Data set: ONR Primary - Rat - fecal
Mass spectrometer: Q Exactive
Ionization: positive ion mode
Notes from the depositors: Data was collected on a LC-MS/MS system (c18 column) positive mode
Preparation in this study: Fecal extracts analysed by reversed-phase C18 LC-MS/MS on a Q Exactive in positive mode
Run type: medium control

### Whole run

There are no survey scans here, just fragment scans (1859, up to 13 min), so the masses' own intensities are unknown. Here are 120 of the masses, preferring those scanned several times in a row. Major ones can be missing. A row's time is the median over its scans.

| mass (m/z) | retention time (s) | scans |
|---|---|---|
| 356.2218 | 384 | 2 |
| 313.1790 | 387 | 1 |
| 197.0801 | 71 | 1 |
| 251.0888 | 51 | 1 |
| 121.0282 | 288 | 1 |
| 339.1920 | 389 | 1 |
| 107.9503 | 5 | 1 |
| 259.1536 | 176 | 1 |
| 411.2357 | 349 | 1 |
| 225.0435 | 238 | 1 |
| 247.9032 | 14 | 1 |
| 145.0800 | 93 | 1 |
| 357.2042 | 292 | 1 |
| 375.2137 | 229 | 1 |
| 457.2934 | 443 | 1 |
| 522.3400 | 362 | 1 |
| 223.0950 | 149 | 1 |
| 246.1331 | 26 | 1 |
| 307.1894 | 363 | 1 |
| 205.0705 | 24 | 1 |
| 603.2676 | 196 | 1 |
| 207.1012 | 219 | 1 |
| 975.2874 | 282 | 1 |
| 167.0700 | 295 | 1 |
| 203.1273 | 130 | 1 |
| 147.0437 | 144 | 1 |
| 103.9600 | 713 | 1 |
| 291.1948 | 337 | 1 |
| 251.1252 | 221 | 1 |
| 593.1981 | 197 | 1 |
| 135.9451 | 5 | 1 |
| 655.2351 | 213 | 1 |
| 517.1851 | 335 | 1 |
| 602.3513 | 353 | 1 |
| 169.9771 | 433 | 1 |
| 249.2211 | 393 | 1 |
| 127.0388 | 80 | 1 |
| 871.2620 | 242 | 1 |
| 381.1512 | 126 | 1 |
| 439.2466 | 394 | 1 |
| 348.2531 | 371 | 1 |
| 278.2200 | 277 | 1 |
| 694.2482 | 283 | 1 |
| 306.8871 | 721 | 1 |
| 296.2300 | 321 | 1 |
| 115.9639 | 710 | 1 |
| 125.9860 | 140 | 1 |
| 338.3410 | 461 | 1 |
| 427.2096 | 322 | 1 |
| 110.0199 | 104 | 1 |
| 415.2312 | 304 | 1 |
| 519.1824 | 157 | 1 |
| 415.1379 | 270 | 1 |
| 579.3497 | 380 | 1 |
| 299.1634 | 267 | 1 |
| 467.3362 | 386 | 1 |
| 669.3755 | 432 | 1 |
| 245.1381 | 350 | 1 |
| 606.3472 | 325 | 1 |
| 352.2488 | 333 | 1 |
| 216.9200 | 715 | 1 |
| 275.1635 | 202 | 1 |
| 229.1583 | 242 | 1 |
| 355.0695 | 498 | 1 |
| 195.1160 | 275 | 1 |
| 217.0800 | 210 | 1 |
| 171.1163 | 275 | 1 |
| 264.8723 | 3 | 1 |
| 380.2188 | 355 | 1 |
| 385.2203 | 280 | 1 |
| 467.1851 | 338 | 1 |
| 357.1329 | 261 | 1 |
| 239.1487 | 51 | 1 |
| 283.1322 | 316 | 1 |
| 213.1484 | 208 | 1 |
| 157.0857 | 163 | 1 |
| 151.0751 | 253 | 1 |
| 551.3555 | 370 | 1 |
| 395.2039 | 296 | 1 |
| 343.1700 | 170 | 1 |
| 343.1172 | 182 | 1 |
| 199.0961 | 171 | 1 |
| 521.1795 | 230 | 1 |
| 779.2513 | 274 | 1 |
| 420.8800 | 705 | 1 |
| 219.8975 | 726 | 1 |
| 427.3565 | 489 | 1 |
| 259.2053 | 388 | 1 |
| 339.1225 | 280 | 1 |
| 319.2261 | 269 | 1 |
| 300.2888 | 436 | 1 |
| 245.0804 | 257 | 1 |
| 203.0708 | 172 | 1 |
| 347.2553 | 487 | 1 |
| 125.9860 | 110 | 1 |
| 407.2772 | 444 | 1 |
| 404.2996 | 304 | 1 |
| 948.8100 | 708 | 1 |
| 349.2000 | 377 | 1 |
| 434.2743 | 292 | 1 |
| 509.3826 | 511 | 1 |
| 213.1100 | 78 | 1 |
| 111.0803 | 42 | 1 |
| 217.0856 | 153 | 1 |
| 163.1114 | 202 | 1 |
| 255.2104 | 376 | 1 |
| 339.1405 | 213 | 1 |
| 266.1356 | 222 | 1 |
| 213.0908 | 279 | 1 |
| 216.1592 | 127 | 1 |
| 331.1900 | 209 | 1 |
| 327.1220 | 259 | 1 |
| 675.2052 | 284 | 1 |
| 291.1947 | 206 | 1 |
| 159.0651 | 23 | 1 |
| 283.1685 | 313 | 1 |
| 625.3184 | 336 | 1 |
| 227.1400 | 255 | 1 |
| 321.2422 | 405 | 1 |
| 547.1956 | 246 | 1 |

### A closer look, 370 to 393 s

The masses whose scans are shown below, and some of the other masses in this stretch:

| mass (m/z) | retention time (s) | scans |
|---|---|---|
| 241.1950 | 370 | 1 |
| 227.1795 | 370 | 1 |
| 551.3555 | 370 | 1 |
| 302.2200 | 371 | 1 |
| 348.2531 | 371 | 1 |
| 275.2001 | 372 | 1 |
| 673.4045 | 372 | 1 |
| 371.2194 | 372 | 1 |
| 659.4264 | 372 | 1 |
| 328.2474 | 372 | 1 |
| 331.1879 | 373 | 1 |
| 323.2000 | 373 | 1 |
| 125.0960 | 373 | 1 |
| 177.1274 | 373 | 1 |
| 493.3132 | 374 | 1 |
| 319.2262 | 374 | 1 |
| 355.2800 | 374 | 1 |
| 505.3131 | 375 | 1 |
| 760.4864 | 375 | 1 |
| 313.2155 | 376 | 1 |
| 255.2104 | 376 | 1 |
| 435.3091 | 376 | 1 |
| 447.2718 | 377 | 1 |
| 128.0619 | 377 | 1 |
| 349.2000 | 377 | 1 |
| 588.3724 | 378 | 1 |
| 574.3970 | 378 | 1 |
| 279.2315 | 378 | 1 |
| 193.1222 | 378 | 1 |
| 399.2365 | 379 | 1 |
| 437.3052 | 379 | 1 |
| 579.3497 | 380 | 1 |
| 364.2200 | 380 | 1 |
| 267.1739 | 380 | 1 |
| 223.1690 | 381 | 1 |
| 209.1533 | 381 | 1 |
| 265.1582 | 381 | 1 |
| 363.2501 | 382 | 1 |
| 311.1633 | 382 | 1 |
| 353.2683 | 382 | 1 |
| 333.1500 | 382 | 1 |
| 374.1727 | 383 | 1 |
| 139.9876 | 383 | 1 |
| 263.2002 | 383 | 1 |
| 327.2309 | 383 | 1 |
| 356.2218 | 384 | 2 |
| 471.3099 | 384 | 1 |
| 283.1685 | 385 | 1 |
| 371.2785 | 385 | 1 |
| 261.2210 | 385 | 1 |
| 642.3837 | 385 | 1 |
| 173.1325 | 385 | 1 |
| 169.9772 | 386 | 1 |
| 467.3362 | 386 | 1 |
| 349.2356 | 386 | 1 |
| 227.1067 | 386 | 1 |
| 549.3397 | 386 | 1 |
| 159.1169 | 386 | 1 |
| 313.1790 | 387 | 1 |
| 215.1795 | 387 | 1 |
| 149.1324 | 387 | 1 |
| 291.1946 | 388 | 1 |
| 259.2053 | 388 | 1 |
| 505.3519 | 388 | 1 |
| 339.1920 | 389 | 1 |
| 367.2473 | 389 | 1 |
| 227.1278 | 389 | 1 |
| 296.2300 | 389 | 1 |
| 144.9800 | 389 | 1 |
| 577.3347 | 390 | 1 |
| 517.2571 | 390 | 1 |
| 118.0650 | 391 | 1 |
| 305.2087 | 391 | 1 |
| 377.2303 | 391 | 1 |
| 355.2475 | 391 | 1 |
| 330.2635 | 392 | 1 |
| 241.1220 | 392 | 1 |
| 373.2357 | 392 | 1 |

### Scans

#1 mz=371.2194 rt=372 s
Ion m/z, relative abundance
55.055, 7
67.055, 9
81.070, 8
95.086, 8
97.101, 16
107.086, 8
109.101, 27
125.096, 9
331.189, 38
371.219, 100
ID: Tentative composition C21H32NaO4+. This scan alone may not settle the call. Confidence 0.70.
Annotated peaks: 55.055 C4H7+; 67.055 C5H7+; 81.070 C6H9+; 95.086 C7H11+; 97.101 C7H13+; 107.086 C8H11+; 109.101 C8H13+; 125.096 C8H13O+; 331.189 C18H28NaO4+ (loss of C3H4); 371.219 precursor

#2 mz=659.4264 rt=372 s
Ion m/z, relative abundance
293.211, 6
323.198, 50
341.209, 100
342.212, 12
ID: Tentative composition C40H60NaO6+. Confidence 0.83.
Annotated peaks: 293.211 C18H29O3+; 323.198 C20H28NaO2+; 341.209 C20H30NaO3+

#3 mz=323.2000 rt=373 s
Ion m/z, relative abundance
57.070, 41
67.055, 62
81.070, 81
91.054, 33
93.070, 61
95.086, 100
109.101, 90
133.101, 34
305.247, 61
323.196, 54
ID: Formula candidates: C22H27O2+ 0.88. If right, neutral C22H26O2, [M+H]+. Assuming C22H27O2+: assigned ions: 133.101 C10H13+, 109.101 C8H13+, 95.086 C7H11+, 93.070 C7H9+, 91.054 C7H7+, 81.070 C6H9+, 67.055 C5H7+, 57.070 C4H9+.

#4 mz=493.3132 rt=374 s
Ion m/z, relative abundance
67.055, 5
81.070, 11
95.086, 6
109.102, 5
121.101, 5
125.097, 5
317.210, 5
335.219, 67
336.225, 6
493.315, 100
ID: Low-mass fragments fit 121.101 C9H13+, 109.102 C8H13+, 95.086 C7H11+, 81.070 C6H9+.

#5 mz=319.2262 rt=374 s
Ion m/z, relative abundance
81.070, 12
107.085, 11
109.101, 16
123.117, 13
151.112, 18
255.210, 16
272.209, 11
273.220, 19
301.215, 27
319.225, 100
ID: Ion formula C20H31O3+; adduct and structure open. Confidence 1.00.
Annotated peaks: 81.070 C6H9+; 107.085 C8H11+; 109.101 C8H13+; 123.117 C9H15+; 151.112 C10H15O+; 255.210 C19H27+ (loss of CH2O2 + H2O); 273.220 C19H29O+ (loss of CH2O2); 319.225 precursor

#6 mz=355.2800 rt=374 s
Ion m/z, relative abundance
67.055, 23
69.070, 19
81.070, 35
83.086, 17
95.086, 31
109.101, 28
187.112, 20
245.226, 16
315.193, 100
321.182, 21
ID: Low-mass fragments fit 109.101 C8H13+, 95.086 C7H11+, 83.086 C6H11+, 81.070 C6H9+, 69.070 C5H9+, 67.055 C5H7+.

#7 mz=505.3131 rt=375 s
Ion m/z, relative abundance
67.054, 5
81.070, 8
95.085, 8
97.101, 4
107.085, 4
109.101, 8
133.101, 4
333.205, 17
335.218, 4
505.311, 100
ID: Formula candidates: C27H46NaO7+ 0.10. Low-mass fragments fit 133.101 C10H13+, 109.101 C8H13+, 107.085 C8H11+, 97.101 C7H13+, 95.085 C7H11+, 81.070 C6H9+, 67.054 C5H7+.

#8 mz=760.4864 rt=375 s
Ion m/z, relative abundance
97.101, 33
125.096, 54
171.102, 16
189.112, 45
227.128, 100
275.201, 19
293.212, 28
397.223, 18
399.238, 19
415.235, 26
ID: Low-mass fragments fit 171.102 C9H15O3+, 125.096 C8H13O+, 97.101 C7H13+.

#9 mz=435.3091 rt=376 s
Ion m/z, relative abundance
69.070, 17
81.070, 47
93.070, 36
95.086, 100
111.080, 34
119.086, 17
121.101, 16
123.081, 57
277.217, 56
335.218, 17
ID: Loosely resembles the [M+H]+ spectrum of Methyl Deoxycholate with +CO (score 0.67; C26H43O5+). Formula candidates: C26H43O5+ 0.90. Assuming C26H43O5+: fragments: 277.217 C18H29O2+, 123.081 C8H11O+, 121.101 C9H13+, 119.086 C9H11+, 111.080 C7H11O+, 95.086 C7H11+, 93.070 C7H9+, 81.070 C6H9+, 69.070 C5H9+.

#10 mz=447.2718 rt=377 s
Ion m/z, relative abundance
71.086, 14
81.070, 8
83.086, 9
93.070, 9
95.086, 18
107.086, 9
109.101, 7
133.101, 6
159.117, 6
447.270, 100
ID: Low-mass fragments fit 159.117 C12H15+, 133.101 C10H13+, 109.101 C8H13+, 107.086 C8H11+, 95.086 C7H11+, 93.070 C7H9+, 83.086 C6H11+, 81.070 C6H9+, 71.086 C5H11+.

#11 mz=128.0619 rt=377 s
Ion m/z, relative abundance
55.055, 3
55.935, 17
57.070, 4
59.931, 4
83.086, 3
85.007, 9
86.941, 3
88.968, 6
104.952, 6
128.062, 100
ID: Unassigned.

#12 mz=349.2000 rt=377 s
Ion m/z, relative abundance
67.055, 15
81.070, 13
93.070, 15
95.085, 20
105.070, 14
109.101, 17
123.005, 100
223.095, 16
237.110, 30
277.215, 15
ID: Likely formula C20H28O5 ([M+H]+, ion C20H29O5+).

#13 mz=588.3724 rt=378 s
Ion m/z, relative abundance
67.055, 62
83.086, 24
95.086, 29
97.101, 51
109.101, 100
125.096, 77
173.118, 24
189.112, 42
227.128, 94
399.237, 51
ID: Tentative composition C30H54NO10+.
Annotated peaks: 67.055 C5H7+; 83.086 C6H11+; 95.086 C7H11+; 97.101 C7H13+; 109.101 C8H13+; 125.096 C8H13O+; 173.118 C9H17O3+; 189.112 C9H17O4+; 227.128 C12H19O4+; 399.237 C21H35O7+

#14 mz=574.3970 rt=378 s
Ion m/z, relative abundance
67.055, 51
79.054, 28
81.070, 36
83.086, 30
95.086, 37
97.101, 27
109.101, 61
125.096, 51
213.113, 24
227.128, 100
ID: Low-mass fragments fit 125.096 C8H13O+, 109.101 C8H13+, 97.101 C7H13+, 95.086 C7H11+, 83.086 C6H11+, 81.070 C6H9+, 79.054 C6H7+, 67.055 C5H7+.

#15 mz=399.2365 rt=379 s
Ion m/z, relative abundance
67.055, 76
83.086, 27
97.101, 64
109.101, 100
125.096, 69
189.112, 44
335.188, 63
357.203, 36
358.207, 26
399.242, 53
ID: Formula candidates: C21H35O7+ 0.39. Low-mass fragments fit 125.096 C8H13O+, 109.101 C8H13+, 97.101 C7H13+, 83.086 C6H11+, 67.055 C5H7+.

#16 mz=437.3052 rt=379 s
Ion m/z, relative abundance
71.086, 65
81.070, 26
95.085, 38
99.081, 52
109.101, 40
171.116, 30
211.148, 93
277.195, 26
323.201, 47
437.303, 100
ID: Tentative composition C29H41O3+. Confidence 0.74.
Annotated peaks: 71.086 C5H11+; 81.070 C6H9+; 95.085 C7H11+; 99.081 C6H11O+; 109.101 C8H13+; 171.116 C13H15+; 211.148 C16H19+; 277.195 C21H25+; 323.201 C22H27O2+; 437.303 precursor

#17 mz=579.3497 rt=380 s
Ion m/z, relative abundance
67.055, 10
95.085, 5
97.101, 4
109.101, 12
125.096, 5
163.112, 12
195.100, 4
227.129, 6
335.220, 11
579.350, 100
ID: Tentative composition C30H52NaO9+. This ion alone may not settle the call. Confidence 0.71.
Annotated peaks: 67.055 C5H7+; 95.085 C7H11+; 97.101 C7H13+; 109.101 C8H13+; 125.096 C8H13O+; 163.112 C11H15O+; 335.220 C18H32NaO4+; 579.350 precursor

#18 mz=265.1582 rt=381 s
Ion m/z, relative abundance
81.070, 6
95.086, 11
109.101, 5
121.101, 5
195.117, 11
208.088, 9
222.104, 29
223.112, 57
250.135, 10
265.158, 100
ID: Ion formula C19H21O+; adduct and structure open. Confidence 1.00.
Annotated peaks: 81.070 C6H9+; 95.086 C7H11+; 109.101 C8H13+; 121.101 C9H13+; 195.117 C15H15+ (loss of C4H6O); 208.088 C15H12O+•; 222.104 C16H14O+•; 223.112 C16H15O+ (loss of C3H6); 250.135 C18H18O+•; 265.158 precursor

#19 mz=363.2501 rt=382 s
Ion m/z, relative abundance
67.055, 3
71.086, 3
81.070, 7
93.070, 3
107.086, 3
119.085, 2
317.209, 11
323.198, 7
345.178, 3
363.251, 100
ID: Ion formula C20H36NaO4+; adduct and structure open. This ion alone may not settle the call. Confidence 0.94.
Annotated peaks: 67.055 C5H7+; 71.086 C5H11+; 81.070 C6H9+; 93.070 C7H9+; 107.086 C8H11+; 119.085 C9H11+; 317.209 C18H30NaO3+ (loss of C2H6O); 363.251 precursor

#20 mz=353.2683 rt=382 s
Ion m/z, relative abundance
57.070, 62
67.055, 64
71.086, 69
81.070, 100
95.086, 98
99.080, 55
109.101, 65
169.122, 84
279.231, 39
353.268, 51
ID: Ion formula C21H37O4+; adduct and structure open. Confidence 1.00.
Annotated peaks: 57.070 C4H9+; 67.055 C5H7+; 71.086 C5H11+; 81.070 C6H9+; 95.086 C7H11+; 99.080 C6H11O+; 109.101 C8H13+; 169.122 C10H17O2+; 279.231 C18H31O2+ (loss of C3H6O2); 353.268 precursor

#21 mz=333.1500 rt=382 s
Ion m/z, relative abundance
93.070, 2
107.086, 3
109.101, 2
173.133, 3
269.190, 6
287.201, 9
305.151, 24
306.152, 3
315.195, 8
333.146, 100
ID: Low-mass fragments fit 109.101 C8H13+, 107.086 C8H11+, 93.070 C7H9+.

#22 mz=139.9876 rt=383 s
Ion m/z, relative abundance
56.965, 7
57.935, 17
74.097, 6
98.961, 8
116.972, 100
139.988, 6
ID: Reads as inorganic or metal-containing ion. This scan alone may not settle the call. Confidence 0.78.

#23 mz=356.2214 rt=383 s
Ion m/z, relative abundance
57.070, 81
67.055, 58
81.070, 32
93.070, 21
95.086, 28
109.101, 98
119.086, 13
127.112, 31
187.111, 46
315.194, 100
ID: Tentative composition C22H30NO3+. This ion alone may not settle the call. Confidence 0.78.
Annotated peaks: 57.070 C4H9+; 67.055 C5H7+; 81.070 C6H9+; 93.070 C7H9+; 95.086 C7H11+; 109.101 C8H13+; 119.086 C9H11+; 127.112 C8H15O+; 315.194 C20H27O3+ (loss of C2H3N)

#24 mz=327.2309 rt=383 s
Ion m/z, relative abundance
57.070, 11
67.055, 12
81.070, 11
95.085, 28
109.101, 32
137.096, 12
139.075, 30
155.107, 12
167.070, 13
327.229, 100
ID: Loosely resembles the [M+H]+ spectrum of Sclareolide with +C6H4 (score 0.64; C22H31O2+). Formula candidates: C22H31O2+ 0.83. Assuming C22H31O2+: peaks explained: 155.107 C9H15O2+, 139.075 C8H11O2+, 137.096 C9H13O+, 109.101 C8H13+, 95.085 C7H11+, 81.070 C6H9+, 67.055 C5H7+, 57.070 C4H9+.

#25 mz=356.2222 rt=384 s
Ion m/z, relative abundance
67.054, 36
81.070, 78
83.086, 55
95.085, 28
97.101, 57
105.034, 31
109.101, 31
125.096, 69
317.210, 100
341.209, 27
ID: Tentative composition C22H30NO3+. The call may need more than this one scan. Confidence 0.62.
Annotated peaks: 67.054 C5H7+; 81.070 C6H9+; 83.086 C6H11+; 95.085 C7H11+; 97.101 C7H13+; 105.034 C7H5O+; 109.101 C8H13+; 125.096 C8H13O+; 317.210 C20H29O3+ (loss of C2HN)

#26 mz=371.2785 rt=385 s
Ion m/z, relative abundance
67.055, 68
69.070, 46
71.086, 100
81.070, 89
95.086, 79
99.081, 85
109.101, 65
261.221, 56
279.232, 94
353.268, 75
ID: Likely the lipid MG 18:2;O (C21H38O5, [M+H]+). Confidence 0.70.
Annotated peaks: 67.055 C5H7+; 69.070 C5H9+; 71.086 C5H11+; 81.070 C6H9+; 95.086 C7H11+; 99.081 C6H11O+; 109.101 C8H13+; 261.221 C18H29O+; 279.232 C18H31O2+ (loss of C3H8O3); 353.268 C21H37O4+ (loss of H2O)

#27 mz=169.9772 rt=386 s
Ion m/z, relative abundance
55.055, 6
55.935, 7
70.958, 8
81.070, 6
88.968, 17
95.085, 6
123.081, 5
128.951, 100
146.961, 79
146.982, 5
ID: Reads as inorganic or metal-containing ion. Confidence 0.80.

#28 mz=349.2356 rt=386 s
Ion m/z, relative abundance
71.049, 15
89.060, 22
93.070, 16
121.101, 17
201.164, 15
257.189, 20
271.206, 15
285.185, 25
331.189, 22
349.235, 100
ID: Low-mass fragments fit 121.101 C9H13+, 93.070 C7H9+, 89.060 C4H9O2+, 71.049 C4H7O+.

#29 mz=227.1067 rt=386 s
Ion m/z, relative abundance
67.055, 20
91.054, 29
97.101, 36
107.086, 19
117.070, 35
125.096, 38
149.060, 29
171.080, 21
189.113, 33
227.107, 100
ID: Likely formula C15H14O2 ([M+H]+, ion C15H15O2+). Confidence 0.72.
Structure candidates for C15H14O2 [M+H]+, most likely first: Pinosylvin methyl ether, COc1cc(O)cc(C=Cc2ccccc2)c1 0.47; 2-methyl-2-phenyl-3H-1-benzofuran-5-ol, CC1(c2ccccc2)Cc2cc(O)ccc2O1 0.04; 4-[(1S)-1-phenylprop-2-enyl]benzene-1,3-diol, C=CC(c1ccccc1)c1ccc(O)cc1O 0.04; none of these 0.45
Annotated peaks: 67.055 C5H7+; 91.054 C7H7+; 107.086 C8H11+; 117.070 C9H9+; 149.060 C9H9O2+ (loss of C6H6); 171.080 C12H11O+ (loss of C3H4O); 227.107 precursor

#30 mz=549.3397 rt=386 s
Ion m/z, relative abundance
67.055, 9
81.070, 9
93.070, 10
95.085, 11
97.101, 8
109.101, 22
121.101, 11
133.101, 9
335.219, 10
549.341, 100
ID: Likely formula C26H54O9 ([M+K]+, ion C26H54KO9+). This ion alone may not settle the call. Confidence 0.72.
Annotated peaks: 67.055 C5H7+; 81.070 C6H9+; 93.070 C7H9+; 95.085 C7H11+; 97.101 C7H13+; 109.101 C8H13+; 121.101 C9H13+; 133.101 C10H13+; 549.341 precursor

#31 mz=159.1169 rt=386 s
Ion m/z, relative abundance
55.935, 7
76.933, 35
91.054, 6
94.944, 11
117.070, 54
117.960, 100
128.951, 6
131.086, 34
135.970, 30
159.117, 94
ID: Ion formula C12H15+; adduct and structure open.

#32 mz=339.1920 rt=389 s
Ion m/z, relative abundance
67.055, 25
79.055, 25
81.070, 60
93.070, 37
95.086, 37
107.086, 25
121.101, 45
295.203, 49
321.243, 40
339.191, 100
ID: Likely formula C20H28O3 ([M+Na]+, ion C20H28NaO3+). Confidence 0.78.
Annotated peaks: 67.055 C5H7+; 79.055 C6H7+; 81.070 C6H9+; 93.070 C7H9+; 95.086 C7H11+; 107.086 C8H11+; 121.101 C9H13+; 295.203 C19H28NaO+ (loss of CO2); 339.191 precursor

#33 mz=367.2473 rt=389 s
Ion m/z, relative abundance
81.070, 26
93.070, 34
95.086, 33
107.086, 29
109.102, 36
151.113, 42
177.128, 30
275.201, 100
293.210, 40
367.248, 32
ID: Likely formula C21H34O5 ([M+H]+, ion C21H35O5+). Confidence 0.87.
Annotated peaks: 81.070 C6H9+; 93.070 C7H9+; 95.086 C7H11+; 107.086 C8H11+; 109.102 C8H13+; 151.113 C10H15O+; 177.128 C12H17O+; 275.201 C18H27O2+ (loss of C3H8O3); 367.248 precursor

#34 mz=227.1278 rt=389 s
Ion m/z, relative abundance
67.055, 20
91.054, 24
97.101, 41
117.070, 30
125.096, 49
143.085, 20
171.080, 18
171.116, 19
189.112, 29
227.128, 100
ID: Formula candidates: C12H19O4+ 0.62. If right, neutral C12H18O4, [M+H]+. Assuming C12H19O4+: assigned product ions: 189.112 C9H17O4+, 143.085 C11H11+, 125.096 C8H13O+, 117.070 C9H9+, 97.101 C7H13+, 91.054 C7H7+, 67.055 C5H7+.

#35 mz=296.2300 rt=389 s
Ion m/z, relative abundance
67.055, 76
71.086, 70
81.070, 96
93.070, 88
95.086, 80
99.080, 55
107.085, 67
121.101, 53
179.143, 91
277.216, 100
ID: Tentative composition C18H31O3+. The selected precursor is its M+1 isotope peak. Confidence 0.69.

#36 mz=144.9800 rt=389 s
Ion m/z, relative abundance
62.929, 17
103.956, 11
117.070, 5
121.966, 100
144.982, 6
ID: Reads as inorganic or metal-containing ion. Confidence 0.80.

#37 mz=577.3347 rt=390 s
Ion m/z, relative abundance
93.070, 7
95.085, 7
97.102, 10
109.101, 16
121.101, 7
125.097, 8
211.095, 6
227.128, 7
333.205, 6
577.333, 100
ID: Tentative composition C30H50NaO9+. This scan alone may not settle the call. Confidence 0.71.
Annotated peaks: 93.070 C7H9+; 95.085 C7H11+; 97.102 C7H13+; 109.101 C8H13+; 121.101 C9H13+; 125.097 C8H13O+; 211.095 C9H16NaO4+; 227.128 C12H19O4+; 333.205 C18H30NaO4+; 577.333 precursor

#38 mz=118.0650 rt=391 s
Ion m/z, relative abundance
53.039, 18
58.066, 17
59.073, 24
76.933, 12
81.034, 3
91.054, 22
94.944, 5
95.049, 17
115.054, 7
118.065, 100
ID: Ion formula C8H8N+; adduct and structure open.

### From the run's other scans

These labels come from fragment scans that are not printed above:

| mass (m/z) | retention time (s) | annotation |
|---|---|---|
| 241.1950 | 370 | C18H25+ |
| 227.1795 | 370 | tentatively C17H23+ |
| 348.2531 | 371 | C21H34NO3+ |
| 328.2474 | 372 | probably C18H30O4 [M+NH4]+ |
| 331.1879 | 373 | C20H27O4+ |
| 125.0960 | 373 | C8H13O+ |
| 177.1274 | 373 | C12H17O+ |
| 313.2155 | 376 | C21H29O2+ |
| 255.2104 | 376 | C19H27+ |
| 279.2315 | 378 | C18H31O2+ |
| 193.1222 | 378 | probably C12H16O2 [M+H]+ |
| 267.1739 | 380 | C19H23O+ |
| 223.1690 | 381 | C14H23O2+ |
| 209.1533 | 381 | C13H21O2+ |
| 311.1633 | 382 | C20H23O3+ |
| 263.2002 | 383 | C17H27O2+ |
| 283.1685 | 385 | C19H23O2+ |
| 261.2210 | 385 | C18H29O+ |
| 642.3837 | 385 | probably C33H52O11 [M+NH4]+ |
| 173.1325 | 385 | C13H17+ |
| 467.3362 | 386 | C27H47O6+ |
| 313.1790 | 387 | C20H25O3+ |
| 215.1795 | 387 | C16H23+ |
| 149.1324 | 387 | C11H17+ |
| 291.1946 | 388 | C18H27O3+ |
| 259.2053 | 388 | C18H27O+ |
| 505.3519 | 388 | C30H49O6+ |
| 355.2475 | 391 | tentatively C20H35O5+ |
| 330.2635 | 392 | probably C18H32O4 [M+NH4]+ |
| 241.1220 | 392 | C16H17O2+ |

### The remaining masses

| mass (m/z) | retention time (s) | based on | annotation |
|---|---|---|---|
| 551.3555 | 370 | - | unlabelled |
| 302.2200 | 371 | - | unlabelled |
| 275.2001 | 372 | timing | probably [M+H-2H2O]+ of the molecule that gives 328.2474 (C18H30O4) |
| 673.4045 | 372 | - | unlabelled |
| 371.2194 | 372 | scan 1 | tentatively C21H32NaO4+ |
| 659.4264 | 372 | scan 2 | tentatively C40H60NaO6+ |
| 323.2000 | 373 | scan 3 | unlabelled |
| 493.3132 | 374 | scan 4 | unlabelled |
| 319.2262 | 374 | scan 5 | C20H31O3+ |
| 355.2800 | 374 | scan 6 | unlabelled |
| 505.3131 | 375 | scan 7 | unlabelled |
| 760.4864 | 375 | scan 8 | unlabelled |
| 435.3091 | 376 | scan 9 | unlabelled |
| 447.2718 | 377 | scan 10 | unlabelled |
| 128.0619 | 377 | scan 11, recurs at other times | unlabelled (perhaps background, or a peak's tail) |
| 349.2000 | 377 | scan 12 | probably C20H28O5 [M+H]+ |
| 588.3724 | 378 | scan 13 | tentatively C30H54NO10+ |
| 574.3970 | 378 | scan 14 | unlabelled |
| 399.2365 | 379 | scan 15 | unlabelled |
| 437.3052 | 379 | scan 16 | tentatively C29H41O3+ |
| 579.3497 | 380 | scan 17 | tentatively C30H52NaO9+ |
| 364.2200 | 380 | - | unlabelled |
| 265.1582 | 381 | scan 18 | C19H21O+ |
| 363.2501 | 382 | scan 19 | probably C20H36NaO4+ |
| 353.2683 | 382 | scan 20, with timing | probably [M+H-H2O]+ of the molecule that gives 371.2785 (likely MG 18:2;O) |
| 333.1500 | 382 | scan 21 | unlabelled |
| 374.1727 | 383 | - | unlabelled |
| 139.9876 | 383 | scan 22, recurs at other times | probably an inorganic or metal-containing ion (perhaps background, or a peak's tail) |
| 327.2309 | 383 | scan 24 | unlabelled |
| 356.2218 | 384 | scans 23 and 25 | tentatively C22H30NO3+ |
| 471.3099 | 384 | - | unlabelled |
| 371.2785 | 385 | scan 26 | likely MG 18:2;O, C21H38O5 [M+H]+ |
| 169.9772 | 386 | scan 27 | probably an inorganic or metal-containing ion |
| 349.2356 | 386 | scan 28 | unlabelled |
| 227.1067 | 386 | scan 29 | probably C15H14O2 [M+H]+ |
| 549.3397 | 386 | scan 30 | probably C26H54O9 [M+K]+ |
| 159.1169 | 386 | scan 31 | probably C12H15+ |
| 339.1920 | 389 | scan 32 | probably C20H28O3 [M+Na]+ |
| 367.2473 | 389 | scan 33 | probably C21H34O5 [M+H]+ |
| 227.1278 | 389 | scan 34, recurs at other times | unlabelled (perhaps background, or a peak's tail) |
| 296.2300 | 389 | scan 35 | perhaps an isotope peak of C18H31O3+ |
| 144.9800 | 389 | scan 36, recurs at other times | probably an inorganic or metal-containing ion (perhaps background, or a peak's tail) |
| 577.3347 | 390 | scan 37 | tentatively C30H50NaO9+ |
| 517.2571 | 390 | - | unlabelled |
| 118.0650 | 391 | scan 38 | probably C8H8N+ |
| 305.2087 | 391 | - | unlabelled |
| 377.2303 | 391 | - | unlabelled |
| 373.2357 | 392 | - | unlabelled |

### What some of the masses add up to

- At 372 s, 2 masses probably come from one molecule, C18H30O4: 328.2474 [M+NH4]+ and 275.2001 [M+H-2H2O]+.
- At 385 s, 2 masses probably come from one molecule, likely MG 18:2;O (C21H38O5): 371.2785 [M+H]+ and 353.2683 [M+H-H2O]+.